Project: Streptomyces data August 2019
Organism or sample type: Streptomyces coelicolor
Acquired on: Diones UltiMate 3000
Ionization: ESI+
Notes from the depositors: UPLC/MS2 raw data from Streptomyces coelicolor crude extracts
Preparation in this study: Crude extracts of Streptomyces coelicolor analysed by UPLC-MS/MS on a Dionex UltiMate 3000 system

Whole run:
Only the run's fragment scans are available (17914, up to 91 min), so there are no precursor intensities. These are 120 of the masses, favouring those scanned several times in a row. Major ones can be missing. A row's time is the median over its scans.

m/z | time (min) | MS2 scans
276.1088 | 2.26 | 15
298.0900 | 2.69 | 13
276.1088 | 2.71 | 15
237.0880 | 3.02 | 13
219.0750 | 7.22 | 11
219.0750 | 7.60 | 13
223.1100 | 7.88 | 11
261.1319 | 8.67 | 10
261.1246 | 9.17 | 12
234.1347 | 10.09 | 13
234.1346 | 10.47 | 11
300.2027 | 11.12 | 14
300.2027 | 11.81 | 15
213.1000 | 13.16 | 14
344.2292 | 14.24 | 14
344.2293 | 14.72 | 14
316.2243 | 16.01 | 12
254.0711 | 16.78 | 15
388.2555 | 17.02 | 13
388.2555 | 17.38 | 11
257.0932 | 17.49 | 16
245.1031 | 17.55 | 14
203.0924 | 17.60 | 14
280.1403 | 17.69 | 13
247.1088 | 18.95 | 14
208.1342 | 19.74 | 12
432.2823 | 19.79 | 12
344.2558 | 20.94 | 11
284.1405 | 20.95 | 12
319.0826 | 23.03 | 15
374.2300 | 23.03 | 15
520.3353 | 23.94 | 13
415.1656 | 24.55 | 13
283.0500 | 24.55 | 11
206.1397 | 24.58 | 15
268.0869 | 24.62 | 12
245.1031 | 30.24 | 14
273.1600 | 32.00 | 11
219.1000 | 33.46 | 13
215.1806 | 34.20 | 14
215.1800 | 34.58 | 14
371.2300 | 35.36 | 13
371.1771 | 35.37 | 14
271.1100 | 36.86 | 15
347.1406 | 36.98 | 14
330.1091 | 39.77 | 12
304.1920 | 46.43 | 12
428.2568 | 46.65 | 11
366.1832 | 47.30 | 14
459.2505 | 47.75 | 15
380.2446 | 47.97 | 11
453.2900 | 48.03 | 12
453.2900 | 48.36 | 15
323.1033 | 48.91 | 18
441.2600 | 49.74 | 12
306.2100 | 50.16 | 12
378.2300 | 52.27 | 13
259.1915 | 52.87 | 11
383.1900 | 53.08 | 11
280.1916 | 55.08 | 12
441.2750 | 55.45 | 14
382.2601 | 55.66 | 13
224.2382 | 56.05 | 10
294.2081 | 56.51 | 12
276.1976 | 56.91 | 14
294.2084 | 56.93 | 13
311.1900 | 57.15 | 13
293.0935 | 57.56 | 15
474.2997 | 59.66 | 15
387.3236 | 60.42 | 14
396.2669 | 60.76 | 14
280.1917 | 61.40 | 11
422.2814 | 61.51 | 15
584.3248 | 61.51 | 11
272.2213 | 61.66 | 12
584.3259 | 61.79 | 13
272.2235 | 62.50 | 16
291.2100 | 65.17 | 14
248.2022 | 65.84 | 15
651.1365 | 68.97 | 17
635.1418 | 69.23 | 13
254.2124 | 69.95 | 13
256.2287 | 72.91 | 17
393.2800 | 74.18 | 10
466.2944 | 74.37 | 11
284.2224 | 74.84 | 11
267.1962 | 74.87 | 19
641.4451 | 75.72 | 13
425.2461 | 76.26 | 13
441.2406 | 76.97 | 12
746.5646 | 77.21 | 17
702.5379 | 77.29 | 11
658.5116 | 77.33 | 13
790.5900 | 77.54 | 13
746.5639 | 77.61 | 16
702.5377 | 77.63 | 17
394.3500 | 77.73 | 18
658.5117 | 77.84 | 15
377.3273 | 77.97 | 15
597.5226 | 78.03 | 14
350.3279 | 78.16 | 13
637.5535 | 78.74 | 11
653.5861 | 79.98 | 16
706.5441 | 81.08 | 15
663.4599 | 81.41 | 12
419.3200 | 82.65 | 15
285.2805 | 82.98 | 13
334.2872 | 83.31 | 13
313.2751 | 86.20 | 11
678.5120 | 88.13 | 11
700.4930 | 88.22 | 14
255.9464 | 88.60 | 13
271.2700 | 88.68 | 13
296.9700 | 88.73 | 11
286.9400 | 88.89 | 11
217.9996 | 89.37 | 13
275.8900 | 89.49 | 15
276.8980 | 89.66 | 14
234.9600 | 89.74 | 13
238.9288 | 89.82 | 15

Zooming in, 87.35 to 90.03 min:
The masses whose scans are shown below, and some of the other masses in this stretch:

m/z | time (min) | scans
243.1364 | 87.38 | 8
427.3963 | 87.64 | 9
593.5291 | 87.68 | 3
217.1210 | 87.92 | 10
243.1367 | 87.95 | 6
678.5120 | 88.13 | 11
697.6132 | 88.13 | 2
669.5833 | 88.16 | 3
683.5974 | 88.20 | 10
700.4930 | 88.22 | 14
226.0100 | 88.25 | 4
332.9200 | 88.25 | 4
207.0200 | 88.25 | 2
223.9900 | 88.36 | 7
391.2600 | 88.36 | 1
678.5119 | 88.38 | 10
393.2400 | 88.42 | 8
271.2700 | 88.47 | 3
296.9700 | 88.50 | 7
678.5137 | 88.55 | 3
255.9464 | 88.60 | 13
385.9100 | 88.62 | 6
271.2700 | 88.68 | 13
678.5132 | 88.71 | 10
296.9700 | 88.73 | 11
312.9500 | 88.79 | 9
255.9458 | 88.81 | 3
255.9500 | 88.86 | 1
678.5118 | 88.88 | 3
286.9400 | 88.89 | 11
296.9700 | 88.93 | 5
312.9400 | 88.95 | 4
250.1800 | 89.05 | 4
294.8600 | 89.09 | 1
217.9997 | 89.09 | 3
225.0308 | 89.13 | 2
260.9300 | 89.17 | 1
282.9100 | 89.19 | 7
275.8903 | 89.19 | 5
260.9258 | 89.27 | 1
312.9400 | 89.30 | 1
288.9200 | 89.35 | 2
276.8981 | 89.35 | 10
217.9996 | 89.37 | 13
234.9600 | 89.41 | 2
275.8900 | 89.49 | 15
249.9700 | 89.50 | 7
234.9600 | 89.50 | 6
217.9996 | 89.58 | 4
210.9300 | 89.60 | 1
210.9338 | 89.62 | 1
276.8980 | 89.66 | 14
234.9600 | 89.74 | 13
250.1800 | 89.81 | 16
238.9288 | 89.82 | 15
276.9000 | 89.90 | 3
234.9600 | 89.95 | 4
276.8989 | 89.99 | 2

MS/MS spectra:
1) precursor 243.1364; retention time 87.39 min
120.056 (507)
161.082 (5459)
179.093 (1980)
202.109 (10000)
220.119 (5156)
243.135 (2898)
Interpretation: Ion formula C12H15N6+; adduct and structure open. This ion alone may not settle the call.

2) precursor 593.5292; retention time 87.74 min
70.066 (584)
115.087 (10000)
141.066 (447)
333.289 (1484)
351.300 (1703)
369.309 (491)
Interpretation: Low-mass fragments fit 115.087 C5H11N2O+, 70.066 C4H8N+. Formula candidates: C36H69N2O4+ 0.33.

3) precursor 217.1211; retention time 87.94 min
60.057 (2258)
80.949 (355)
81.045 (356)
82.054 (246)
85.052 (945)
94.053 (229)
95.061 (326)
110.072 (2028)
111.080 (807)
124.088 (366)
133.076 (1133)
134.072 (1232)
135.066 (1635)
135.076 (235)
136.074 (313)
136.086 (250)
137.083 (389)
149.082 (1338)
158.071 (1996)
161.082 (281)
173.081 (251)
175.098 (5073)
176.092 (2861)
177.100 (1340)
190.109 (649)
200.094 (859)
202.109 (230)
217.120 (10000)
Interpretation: Tentative composition C10H13N6+.
Annotated peaks:
81.045 C4H5N2+
95.061 C5H7N2+
110.072 C5H8N3+
124.088 C6H10N3+ (C4H3N3 lost)
134.072 C7H8N3+ (C3H5N3 lost)
135.066 C6H7N4+ (C4H6N2 lost)
137.083 C6H9N4+ (C4H4N2 lost)
161.082 C8H9N4+ (C2H4N2 lost)
175.098 C9H11N4+ (CH2N2 lost)
190.109 C9H12N5+ (HCN lost)
200.094 C10H10N5+ (NH3 lost)
217.120 C10H13N6+ precursor

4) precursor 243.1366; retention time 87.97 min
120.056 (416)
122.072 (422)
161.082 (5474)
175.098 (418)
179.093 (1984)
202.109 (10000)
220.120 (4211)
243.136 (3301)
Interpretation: Ion formula C12H15N6+; adduct and structure open. This ion alone may not settle the call.

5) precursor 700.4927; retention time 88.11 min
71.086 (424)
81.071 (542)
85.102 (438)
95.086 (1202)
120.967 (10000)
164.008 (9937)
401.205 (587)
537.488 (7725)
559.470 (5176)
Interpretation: Ion formula C36H72NNaO8P+; adduct and structure open. Class: Glycerophospholipids.
Annotated peaks:
71.086 C5H11+
81.071 C6H9+
85.102 C6H13+
95.086 C7H11+
537.488 C32H66NaO4+

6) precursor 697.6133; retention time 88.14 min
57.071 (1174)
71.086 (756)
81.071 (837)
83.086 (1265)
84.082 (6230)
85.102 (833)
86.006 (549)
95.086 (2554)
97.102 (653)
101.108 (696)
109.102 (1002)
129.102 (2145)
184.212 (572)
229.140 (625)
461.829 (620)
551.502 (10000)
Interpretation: Low-mass fragments fit 109.102 C8H13+, 101.108 C5H13N2+, 97.102 C7H13+, 95.086 C7H11+, 85.102 C6H13+, 84.082 C5H10N+, 83.086 C6H11+, 81.071 C6H9+, 71.086 C5H11+. Often a marker: 84.082 (lysine or pipecolate immonium); isomers are possible.

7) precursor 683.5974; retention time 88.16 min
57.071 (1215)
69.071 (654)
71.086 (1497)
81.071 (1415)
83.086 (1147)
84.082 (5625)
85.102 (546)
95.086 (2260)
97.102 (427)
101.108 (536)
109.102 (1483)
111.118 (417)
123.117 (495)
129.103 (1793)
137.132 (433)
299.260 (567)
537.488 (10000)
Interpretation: Tentative composition C40H79N2O6+.
Ranked candidates for C40H78N2O6 [M+H]+:
CCCCCCCCCCCCCCCC(=O)OC(COC(=O)CCCCCCCCCCCCCC)COC(=O)C(N)CCCCN (in silico): 0.07
CCCCCCCCCCCCCCCC(=O)OCC(COC(=O)C(N)CCCCN)OC(=O)CCCCCCCCCCCCCC (in silico): 0.04
not listed: 0.89
Annotated peaks:
57.071 C4H9+
69.071 C5H9+
71.086 C5H11+
81.071 C6H9+
83.086 C6H11+
84.082 C5H10N+
85.102 C6H13+
95.086 C7H11+
97.102 C7H13+
101.108 C5H13N2+
109.102 C8H13+
111.118 C8H15+
123.117 C9H15+
129.103 C6H13N2O+
299.260 C18H35O3+

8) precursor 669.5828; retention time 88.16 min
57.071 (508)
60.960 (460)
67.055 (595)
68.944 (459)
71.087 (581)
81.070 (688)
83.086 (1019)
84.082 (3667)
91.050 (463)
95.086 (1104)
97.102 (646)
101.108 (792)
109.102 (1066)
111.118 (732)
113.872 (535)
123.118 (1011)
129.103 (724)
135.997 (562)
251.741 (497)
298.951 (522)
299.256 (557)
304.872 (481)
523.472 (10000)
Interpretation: Low-mass fragments fit 129.103 C6H13N2O+, 123.118 C9H15+, 111.118 C8H15+, 109.102 C8H13+, 101.108 C5H13N2+, 97.102 C7H13+, 95.086 C7H11+, 84.082 C5H10N+, 83.086 C6H11+, 81.070 C6H9+. Often a marker: 84.082 (lysine or pipecolate immonium); isomers are possible.

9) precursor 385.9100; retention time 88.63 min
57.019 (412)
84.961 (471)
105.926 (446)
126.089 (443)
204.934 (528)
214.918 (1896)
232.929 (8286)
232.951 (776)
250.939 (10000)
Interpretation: Likely inorganic or metal-containing ion.

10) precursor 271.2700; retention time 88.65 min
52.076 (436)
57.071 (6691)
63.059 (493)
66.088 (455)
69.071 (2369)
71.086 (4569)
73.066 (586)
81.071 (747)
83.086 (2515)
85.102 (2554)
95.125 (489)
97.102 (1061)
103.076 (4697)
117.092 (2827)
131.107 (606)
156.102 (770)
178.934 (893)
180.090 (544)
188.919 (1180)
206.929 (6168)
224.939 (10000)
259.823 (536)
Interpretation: Low-mass fragments fit 71.086 C5H11+.

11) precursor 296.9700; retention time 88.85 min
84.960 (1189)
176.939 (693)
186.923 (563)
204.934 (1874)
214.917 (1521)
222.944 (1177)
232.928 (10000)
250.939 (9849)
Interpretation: Likely inorganic or metal-containing ion.

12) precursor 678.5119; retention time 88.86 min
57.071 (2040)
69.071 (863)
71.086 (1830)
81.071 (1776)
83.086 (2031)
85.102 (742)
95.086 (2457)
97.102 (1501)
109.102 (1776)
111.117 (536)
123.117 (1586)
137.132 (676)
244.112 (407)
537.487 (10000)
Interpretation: Ion formula C36H73NO8P+; adduct and structure open. Class: Glycerophospholipids.
Annotated peaks:
57.071 C4H9+
69.071 C5H9+
71.086 C5H11+
81.071 C6H9+
83.086 C6H11+
85.102 C6H13+
95.086 C7H11+
97.102 C7H13+
109.102 C8H13+
111.117 C8H15+
123.117 C9H15+
137.132 C10H17+

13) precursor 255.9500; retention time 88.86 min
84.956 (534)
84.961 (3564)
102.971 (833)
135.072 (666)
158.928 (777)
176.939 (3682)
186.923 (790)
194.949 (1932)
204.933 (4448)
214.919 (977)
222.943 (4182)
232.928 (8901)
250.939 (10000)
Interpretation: Likely inorganic or metal-containing ion.

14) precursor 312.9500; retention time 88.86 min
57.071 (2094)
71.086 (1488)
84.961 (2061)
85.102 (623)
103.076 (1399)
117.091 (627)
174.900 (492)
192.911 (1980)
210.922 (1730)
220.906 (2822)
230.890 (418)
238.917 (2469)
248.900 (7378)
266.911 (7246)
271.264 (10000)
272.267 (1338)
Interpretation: Low-mass fragments fit 103.076 C5H11O2+, 85.102 C6H13+, 71.086 C5H11+.

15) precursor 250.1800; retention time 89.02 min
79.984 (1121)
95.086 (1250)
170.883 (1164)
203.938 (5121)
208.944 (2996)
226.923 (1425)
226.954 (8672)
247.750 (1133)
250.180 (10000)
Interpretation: Likely inorganic or metal-containing ion.

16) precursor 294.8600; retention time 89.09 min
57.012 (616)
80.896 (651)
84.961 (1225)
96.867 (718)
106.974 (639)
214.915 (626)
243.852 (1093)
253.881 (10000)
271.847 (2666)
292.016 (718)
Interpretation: Likely inorganic or metal-containing ion.

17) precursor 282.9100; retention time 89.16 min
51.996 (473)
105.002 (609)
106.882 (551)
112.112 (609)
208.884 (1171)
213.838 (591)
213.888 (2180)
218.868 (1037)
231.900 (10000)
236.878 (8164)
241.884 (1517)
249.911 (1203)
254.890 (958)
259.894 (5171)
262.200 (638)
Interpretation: Likely inorganic or metal-containing ion.

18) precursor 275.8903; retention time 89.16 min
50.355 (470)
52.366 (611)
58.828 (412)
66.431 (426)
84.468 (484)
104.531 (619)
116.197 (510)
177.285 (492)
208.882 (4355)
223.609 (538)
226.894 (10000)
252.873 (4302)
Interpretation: Likely inorganic or metal-containing ion.

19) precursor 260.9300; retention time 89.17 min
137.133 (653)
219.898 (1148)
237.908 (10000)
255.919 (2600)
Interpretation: Likely inorganic or metal-containing ion.

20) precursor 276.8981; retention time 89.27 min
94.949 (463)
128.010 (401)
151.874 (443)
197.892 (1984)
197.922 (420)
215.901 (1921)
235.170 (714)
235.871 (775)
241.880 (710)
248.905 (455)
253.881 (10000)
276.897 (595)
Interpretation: Likely inorganic or metal-containing ion.

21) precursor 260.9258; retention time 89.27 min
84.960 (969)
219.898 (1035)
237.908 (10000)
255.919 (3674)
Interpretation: Likely inorganic or metal-containing ion.

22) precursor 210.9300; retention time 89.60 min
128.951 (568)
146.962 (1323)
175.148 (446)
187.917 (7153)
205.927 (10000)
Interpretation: Likely inorganic or metal-containing ion.

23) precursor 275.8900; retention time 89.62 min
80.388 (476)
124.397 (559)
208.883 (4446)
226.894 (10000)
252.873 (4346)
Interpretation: Likely inorganic or metal-containing ion.

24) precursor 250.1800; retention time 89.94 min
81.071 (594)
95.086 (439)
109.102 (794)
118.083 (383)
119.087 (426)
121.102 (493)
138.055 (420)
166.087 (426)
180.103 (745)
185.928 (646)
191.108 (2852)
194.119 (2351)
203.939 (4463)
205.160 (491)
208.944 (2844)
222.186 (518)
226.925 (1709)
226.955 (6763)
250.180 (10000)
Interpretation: Likely inorganic or metal-containing ion.

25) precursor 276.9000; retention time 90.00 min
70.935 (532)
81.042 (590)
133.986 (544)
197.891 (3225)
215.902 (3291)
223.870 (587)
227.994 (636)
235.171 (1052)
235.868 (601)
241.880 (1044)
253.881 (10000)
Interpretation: Likely inorganic or metal-containing ion.

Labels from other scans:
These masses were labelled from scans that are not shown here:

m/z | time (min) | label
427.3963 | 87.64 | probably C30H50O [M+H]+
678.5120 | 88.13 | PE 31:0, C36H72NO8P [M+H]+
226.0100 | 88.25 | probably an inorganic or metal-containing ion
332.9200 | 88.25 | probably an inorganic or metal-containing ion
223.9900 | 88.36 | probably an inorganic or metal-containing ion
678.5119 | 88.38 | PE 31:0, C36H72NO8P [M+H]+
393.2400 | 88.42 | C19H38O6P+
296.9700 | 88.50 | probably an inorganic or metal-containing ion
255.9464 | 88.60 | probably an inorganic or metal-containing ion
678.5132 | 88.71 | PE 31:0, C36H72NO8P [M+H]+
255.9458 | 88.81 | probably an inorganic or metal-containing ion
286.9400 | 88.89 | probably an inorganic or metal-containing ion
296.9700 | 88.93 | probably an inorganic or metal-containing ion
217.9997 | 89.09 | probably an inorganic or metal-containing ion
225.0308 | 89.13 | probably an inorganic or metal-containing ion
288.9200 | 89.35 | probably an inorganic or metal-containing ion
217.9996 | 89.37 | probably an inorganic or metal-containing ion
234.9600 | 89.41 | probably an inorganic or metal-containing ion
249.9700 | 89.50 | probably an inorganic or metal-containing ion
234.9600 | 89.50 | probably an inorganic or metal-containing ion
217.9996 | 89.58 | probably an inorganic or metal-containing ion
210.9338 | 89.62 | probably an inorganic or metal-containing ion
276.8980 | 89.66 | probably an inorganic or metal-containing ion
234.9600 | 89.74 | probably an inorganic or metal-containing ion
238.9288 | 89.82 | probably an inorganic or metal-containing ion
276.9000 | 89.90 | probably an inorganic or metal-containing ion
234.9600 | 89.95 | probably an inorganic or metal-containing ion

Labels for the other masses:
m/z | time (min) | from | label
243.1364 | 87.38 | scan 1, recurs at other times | probably C12H15N6+ (perhaps background, or a peak's tail)
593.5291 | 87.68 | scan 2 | unknown
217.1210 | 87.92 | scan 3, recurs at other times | tentatively C10H13N6+ (perhaps background, or a peak's tail)
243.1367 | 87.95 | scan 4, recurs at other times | probably C12H15N6+ (perhaps background, or a peak's tail)
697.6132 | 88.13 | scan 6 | unknown
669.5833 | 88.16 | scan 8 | unknown
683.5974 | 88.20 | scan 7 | tentatively C40H79N2O6+
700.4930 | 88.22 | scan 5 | C36H72NNaO8P+
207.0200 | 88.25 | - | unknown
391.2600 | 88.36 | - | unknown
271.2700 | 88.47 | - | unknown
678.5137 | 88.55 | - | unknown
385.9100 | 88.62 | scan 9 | probably an inorganic or metal-containing ion
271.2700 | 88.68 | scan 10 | unknown
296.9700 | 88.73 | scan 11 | probably an inorganic or metal-containing ion
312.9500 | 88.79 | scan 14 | unknown
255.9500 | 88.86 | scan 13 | probably an inorganic or metal-containing ion
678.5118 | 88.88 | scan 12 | C36H73NO8P+
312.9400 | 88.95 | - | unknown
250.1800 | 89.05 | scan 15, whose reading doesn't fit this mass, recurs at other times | unknown (perhaps background, or a peak's tail)
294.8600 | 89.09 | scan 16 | probably an inorganic or metal-containing ion
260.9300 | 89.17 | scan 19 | probably an inorganic or metal-containing ion
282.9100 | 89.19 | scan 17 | probably an inorganic or metal-containing ion
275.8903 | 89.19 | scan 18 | probably an inorganic or metal-containing ion
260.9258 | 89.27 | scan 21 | probably an inorganic or metal-containing ion
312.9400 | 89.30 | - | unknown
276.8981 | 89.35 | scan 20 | probably an inorganic or metal-containing ion
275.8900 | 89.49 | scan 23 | probably an inorganic or metal-containing ion
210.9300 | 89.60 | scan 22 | probably an inorganic or metal-containing ion
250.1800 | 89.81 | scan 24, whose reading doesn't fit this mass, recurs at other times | unknown (perhaps background, or a peak's tail)
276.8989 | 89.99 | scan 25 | probably an inorganic or metal-containing ion